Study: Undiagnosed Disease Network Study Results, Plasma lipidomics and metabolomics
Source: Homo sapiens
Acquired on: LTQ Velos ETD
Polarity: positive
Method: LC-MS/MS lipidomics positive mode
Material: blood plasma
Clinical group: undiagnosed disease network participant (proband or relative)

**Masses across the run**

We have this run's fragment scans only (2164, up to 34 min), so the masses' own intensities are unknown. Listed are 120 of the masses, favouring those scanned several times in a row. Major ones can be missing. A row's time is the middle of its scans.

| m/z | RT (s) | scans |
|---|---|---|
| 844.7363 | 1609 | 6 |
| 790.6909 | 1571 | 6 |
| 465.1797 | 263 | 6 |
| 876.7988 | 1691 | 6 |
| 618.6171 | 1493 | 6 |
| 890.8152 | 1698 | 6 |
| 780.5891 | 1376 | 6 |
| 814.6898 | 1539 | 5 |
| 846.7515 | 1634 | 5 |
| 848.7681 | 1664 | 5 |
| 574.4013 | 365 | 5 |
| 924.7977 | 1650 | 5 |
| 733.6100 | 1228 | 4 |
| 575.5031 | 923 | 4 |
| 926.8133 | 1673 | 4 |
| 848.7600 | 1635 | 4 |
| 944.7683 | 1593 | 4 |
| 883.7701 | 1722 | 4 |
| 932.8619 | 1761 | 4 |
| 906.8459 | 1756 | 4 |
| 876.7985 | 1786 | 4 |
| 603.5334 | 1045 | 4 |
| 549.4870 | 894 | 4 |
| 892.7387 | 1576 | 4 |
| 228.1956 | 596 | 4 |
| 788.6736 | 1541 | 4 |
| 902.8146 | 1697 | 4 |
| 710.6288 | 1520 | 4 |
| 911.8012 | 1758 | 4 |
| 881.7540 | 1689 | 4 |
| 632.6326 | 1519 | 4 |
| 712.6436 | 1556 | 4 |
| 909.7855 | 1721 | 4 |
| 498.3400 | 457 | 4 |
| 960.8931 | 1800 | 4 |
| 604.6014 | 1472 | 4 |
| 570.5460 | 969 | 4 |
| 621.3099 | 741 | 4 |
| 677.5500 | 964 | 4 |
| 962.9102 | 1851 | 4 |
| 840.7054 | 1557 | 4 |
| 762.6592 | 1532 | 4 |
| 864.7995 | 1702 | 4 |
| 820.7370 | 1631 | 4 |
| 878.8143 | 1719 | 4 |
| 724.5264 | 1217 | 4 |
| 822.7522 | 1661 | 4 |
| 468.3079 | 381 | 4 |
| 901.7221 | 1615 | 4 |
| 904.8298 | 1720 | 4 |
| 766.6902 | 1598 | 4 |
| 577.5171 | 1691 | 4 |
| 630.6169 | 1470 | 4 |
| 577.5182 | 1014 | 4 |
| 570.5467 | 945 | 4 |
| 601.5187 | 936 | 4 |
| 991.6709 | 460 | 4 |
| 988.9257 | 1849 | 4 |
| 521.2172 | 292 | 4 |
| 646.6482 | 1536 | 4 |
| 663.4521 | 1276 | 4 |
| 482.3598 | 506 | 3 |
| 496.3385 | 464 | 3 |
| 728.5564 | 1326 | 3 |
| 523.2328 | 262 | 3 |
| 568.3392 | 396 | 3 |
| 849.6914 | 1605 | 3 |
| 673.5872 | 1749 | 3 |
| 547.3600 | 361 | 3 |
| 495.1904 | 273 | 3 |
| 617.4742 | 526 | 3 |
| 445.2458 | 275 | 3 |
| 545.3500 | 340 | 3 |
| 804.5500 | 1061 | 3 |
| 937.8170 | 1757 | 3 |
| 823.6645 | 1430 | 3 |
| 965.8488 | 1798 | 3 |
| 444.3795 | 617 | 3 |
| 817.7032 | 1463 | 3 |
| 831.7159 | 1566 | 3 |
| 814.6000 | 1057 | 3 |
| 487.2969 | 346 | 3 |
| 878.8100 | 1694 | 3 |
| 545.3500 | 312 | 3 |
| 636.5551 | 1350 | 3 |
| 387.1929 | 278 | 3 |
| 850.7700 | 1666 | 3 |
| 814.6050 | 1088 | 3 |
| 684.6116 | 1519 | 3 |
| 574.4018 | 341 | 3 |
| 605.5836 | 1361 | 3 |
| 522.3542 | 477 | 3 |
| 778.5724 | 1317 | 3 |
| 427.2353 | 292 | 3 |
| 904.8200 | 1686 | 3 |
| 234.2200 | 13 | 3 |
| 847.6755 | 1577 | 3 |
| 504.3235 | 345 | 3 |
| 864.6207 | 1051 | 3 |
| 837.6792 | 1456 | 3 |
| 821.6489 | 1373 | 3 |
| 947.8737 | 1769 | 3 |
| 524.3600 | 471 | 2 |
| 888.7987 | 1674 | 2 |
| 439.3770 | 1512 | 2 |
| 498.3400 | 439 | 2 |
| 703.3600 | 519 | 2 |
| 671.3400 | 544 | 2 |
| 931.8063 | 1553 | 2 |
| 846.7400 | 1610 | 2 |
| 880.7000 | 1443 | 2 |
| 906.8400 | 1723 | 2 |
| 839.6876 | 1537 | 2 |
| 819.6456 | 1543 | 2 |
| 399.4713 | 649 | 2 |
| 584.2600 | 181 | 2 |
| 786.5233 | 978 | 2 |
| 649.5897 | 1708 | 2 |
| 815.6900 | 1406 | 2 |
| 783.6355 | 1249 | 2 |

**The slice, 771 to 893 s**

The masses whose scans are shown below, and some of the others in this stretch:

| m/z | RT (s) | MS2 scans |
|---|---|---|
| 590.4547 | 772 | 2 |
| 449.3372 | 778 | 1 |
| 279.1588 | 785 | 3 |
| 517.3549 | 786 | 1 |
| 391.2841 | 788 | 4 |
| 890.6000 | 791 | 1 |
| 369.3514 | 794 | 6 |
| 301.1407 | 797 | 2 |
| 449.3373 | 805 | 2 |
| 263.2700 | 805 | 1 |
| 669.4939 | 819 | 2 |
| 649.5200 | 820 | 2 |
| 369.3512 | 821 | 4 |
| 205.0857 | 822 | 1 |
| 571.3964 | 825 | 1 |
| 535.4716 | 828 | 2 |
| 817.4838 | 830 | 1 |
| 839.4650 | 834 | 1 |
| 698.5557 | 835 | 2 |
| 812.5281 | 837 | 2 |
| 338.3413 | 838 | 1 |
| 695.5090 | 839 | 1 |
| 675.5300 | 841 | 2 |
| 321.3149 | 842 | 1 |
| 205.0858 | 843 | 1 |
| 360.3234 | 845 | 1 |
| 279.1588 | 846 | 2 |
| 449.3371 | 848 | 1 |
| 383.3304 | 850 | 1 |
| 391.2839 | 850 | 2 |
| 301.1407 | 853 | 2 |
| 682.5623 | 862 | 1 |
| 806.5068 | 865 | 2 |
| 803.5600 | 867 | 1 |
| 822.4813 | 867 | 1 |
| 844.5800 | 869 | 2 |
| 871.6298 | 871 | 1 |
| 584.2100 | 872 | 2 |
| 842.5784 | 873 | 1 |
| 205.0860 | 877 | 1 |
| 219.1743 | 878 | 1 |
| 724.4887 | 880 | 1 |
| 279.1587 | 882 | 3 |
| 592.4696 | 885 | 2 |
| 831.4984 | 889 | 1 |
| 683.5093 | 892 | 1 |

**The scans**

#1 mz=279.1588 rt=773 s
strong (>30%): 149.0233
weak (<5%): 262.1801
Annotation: Likely formula C16H22O4 ([M+H]+, ion C16H23O4+). Class: Benzene and substituted derivatives.
Peaks:
- 149.0233 C8H5O3+

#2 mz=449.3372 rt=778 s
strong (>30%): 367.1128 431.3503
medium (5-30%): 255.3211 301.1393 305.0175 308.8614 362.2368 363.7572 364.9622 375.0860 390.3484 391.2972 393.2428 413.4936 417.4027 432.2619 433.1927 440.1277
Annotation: Best ion formula, uncertain: C26H45N2O4+. This scan alone may not settle the call. Much of the strong signal is not assigned to this ion.

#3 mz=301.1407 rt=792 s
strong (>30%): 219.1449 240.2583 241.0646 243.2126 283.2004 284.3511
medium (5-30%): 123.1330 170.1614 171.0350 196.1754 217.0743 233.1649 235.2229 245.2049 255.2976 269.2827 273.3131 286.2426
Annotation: Composition C16H22NaO4+; not identified further. This ion alone may not settle the call. Much of the strong signal is not assigned to this ion.

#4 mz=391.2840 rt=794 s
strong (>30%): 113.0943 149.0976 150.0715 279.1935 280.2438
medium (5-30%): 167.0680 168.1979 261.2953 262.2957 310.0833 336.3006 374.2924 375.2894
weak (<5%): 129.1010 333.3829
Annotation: Best ion formula, uncertain: C24H39O4+. This scan alone may not settle the call. Much of the strong signal is not assigned to this ion.

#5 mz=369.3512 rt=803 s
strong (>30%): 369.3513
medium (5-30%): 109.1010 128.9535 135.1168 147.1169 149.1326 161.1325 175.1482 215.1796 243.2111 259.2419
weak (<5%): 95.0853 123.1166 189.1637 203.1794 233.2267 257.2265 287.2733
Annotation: [M+H-H2O]+ of C27H46O; best candidate, uncertain: Cholesterol, CC(C)CCCC(C)C1CCC2C3CC=C4CC(O)CCC4(C)C3CCC12C. Class: Steroids and steroid derivatives.
Peaks:
- 95.0853 C7H11+
- 109.1010 C8H13+
- 123.1166 C9H15+
- 135.1168 C10H15+
- 147.1169 C11H15+
- 149.1326 C11H17+
- 161.1325 C12H17+
- 175.1482 C13H19+
- 189.1637 C14H21+
- 203.1794 C15H23+
- 215.1796 C16H23+
- 233.2267 C17H29+
- 243.2111 C18H27+
- 257.2265 C19H29+
- 259.2419 C19H31+
- 287.2733 C21H35+
- 369.3513 C27H45+ precursor
Possible structures for C27H46O [M+H-H2O]+ (probability):
- 0.61 Cholesterol, CC(C)CCCC(C)C1CCC2C3CC=C4CC(O)CCC4(C)C3CCC12C
- 0.39 not listed

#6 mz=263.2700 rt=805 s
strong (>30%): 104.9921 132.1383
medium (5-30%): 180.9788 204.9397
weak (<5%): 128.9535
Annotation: Best ion formula, uncertain: C14H35N2O2+. This scan alone may not settle the call. Much of the strong signal is not assigned to this ion.

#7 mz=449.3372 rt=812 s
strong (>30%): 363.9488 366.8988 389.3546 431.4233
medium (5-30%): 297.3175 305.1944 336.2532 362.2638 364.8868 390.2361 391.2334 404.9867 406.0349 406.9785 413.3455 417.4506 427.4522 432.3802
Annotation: Best ion formula, uncertain: C26H45N2O4+. This scan alone may not settle the call. Much of the strong signal is not assigned to this ion.

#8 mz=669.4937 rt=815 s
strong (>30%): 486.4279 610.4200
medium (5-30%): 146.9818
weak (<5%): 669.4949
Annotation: A weak lead: SM 30:1;O2, C35H71N2O6P, [M+Na]+.
Peaks:
- 146.9818 C2H5NaO4P+
- 486.4279 C30H57NNaO2+
- 610.4200 C32H62NNaO6P+
- 669.4949 C35H71N2NaO6P+ precursor

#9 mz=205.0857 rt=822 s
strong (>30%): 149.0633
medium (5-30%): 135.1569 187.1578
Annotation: Best ion formula, uncertain: C12H13O3+. This scan alone may not settle the call. Much of the strong signal is not assigned to this ion.

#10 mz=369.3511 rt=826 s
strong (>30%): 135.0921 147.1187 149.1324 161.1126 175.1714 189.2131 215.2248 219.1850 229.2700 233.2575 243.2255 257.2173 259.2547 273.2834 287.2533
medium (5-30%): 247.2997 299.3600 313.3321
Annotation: Composition C27H45+; not identified further. This scan alone may not settle the call. Much of the strong signal is not assigned to this ion.

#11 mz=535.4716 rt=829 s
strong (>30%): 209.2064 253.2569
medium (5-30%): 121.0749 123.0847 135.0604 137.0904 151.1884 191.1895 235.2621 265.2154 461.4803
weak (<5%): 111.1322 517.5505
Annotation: Composition C34H63O4+; not identified further. This scan alone may not settle the call.

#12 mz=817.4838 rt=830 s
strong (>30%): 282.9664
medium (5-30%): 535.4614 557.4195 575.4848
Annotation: Best ion formula, uncertain: C40H75NaO13P+. This scan alone may not settle the call.

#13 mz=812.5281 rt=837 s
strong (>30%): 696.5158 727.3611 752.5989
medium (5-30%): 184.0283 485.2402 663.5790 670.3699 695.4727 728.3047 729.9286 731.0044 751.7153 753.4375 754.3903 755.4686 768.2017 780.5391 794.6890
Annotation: Best ion formula, uncertain: C40H79NO13P+. This ion alone may not settle the call.

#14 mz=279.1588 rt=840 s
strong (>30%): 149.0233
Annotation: [M+H]+ of C16H22O4; a weak lead is Dibutyl phthalate, CCCCOC(=O)c1ccccc1C(=O)OCCCC or something close to it. Class: Benzene and substituted derivatives.
Peaks:
- 149.0233 C8H5O3+

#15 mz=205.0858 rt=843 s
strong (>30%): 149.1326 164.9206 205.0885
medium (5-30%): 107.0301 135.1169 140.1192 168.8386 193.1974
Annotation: Composition C12H13O3+; not identified further. This scan alone may not settle the call.

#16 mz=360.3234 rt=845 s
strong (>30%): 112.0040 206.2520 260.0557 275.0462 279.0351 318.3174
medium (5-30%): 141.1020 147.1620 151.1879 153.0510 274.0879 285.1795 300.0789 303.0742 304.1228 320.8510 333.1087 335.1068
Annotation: Composition C22H43NNaO+; not identified further. This ion alone may not settle the call. Much of the strong signal is not assigned to this ion.

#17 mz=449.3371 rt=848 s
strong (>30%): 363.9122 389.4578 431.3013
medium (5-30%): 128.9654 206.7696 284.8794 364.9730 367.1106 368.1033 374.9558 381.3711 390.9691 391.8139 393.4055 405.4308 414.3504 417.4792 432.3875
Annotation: Best ion formula, uncertain: C26H45N2O4+. This scan alone may not settle the call. Much of the strong signal is not assigned to this ion.

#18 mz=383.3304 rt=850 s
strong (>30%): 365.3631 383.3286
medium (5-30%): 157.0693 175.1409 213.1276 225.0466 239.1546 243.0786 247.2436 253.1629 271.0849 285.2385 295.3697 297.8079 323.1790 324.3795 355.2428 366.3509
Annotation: Best ion formula, uncertain: C27H43O+. This scan alone may not settle the call. Much of the strong signal is not assigned to this ion.

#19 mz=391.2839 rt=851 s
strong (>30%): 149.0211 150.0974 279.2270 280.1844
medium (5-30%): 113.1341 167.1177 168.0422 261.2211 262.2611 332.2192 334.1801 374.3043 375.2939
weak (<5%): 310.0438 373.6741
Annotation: Best ion formula, uncertain: C24H39O4+. Much of the strong signal is not assigned to this ion.

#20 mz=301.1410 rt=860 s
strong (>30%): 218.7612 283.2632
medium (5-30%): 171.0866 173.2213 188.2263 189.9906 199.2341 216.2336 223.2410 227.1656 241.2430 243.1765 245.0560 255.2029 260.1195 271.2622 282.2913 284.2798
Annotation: Composition C16H22NaO4+; not identified further. This ion alone may not settle the call. Much of the strong signal is not assigned to this ion.

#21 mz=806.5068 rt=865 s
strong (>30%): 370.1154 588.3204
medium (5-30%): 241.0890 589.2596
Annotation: Likely formula C48H69N3O6 ([M+Na]+, ion C48H69N3NaO6+). Class: Benzene and substituted derivatives. This scan alone may not settle the call.
Peaks:
- 370.1154 C20H17N3NaO3+
- 588.3204 C36H43N3NaO3+

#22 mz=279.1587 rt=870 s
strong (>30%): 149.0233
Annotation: Likely formula C16H22O4 ([M+H]+, ion C16H23O4+). Class: Benzene and substituted derivatives.
Peaks:
- 149.0233 C8H5O3+

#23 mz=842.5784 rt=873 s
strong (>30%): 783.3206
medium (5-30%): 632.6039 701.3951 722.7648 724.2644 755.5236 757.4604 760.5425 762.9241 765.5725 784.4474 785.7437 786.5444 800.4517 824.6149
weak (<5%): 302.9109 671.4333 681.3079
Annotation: Best ion formula, uncertain: C50H76N5O6+. This ion alone may not settle the call.

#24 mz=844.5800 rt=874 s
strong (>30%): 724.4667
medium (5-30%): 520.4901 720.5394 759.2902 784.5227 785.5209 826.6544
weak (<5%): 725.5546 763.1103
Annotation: Best ion formula, uncertain: C49H83NO8P+. This scan alone may not settle the call. Much of the strong signal is not assigned to this ion.

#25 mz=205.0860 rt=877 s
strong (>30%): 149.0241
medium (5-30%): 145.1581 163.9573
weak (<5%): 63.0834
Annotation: Best ion formula, uncertain: C12H13O3+. This scan alone may not settle the call.
Peaks:
- 149.0241 C8H5O3+

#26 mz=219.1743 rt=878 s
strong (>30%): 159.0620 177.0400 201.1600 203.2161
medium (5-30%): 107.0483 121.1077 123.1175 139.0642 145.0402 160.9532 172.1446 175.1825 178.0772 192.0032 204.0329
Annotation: Best ion formula, uncertain: C15H23O+. This scan alone may not settle the call. Much of the strong signal is not assigned to this ion.

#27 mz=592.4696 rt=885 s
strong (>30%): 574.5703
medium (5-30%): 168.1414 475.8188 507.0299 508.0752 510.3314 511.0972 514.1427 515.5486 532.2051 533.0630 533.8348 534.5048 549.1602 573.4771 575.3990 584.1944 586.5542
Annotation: Composition C32H67NO6P+; not identified further. This scan alone may not settle the call.

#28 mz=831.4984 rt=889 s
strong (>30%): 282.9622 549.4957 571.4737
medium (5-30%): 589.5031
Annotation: A weak lead: PI 32:1, C41H77O13P, [M+Na]+. This scan alone may not settle the call.
Peaks:
- 571.4737 C37H63O4+
- 589.5031 C34H69O7+

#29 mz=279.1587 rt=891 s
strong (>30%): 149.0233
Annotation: Likely formula C16H22O4 ([M+H]+, ion C16H23O4+). Class: Benzene and substituted derivatives.
Peaks:
- 149.0233 C8H5O3+

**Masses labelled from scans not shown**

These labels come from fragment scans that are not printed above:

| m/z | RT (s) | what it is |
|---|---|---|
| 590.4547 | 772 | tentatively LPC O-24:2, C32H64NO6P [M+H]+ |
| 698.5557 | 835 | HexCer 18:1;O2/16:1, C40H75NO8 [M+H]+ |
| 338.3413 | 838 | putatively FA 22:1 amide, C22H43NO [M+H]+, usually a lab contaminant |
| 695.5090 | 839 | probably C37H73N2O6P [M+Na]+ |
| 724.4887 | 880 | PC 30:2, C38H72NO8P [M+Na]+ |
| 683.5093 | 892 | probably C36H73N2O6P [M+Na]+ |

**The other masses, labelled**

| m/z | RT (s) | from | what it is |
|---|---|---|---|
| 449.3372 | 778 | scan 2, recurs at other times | tentatively C26H45N2O4+ (the spectrum may be mixed) (perhaps background, or a peak's tail) |
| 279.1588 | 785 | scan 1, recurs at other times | probably C16H22O4 [M+H]+ (perhaps background, or a peak's tail) |
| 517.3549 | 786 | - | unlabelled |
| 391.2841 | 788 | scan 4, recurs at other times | tentatively C24H39O4+ (the spectrum may be mixed) (perhaps background, or a peak's tail) |
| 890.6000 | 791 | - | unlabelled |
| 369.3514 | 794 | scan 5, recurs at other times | tentatively Cholesterol, C27H46O [M+H-H2O]+ (perhaps background, or a peak's tail) |
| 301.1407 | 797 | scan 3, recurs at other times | probably C16H22NaO4+ (the spectrum may be mixed) (perhaps background, or a peak's tail) |
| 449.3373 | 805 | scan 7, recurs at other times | tentatively C26H45N2O4+ (the spectrum may be mixed) (perhaps background, or a peak's tail) |
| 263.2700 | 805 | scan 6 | tentatively C14H35N2O2+ (the spectrum may be mixed) |
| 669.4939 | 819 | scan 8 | tentatively SM 30:1;O2, C35H71N2O6P [M+Na]+ |
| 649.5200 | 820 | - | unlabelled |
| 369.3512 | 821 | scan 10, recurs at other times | probably C27H45+ (the spectrum may be mixed) (perhaps background, or a peak's tail) |
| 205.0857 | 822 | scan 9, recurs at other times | tentatively C12H13O3+ (the spectrum may be mixed) (perhaps background, or a peak's tail) |
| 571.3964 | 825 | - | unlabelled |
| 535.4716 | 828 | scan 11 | probably C34H63O4+ |
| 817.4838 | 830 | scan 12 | tentatively C40H75NaO13P+ |
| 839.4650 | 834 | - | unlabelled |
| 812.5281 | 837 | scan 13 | tentatively C40H79NO13P+ |
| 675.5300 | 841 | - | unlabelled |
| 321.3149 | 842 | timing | probably [M+H-NH3]+ of the molecule that gives 338.3413 (putatively FA 22:1 amide), usually a lab contaminant |
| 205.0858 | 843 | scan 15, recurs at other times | probably C12H13O3+ (perhaps background, or a peak's tail) |
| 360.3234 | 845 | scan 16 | probably C22H43NNaO+ (the spectrum may be mixed) |
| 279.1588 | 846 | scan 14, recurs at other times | tentatively Dibutyl phthalate or an isomer, C16H22O4 [M+H]+, usually a lab contaminant (perhaps background, or a peak's tail) |
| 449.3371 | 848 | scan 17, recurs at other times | tentatively C26H45N2O4+ (the spectrum may be mixed) (perhaps background, or a peak's tail) |
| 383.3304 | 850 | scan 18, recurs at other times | tentatively C27H43O+ (the spectrum may be mixed) (perhaps background, or a peak's tail) |
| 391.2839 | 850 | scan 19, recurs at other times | tentatively C24H39O4+ (the spectrum may be mixed) (perhaps background, or a peak's tail) |
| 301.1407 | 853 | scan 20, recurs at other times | probably C16H22NaO4+ (the spectrum may be mixed) (perhaps background, or a peak's tail) |
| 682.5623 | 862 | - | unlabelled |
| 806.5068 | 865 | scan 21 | probably C48H69N3O6 [M+Na]+ |
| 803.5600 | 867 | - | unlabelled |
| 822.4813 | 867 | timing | probably [M+K]+ of the molecule that gives 806.5068 (C48H69N3O6) |
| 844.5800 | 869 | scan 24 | tentatively C49H83NO8P+ (the spectrum may be mixed) |
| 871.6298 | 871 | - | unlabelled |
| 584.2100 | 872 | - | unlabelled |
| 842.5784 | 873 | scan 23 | tentatively C50H76N5O6+ |
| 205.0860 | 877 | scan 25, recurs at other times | tentatively C12H13O3+ (perhaps background, or a peak's tail) |
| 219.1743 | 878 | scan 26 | tentatively C15H23O+ (the spectrum may be mixed) |
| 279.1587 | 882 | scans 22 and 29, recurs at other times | probably C16H22O4 [M+H]+ (perhaps background, or a peak's tail) |
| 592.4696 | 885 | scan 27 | probably C32H67NO6P+ |
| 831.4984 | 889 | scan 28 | tentatively PI 32:1, C41H77O13P [M+Na]+ |

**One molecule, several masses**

- At 838 s, 2 masses probably come from one molecule, putatively FA 22:1 amide (C22H43NO), usually a lab contaminant: 338.3413 [M+H]+ and 321.3149 [M+H-NH3]+.
- At 865 s, 2 masses probably come from one molecule, C48H69N3O6: 806.5068 [M+Na]+ and 822.4813 [M+K]+.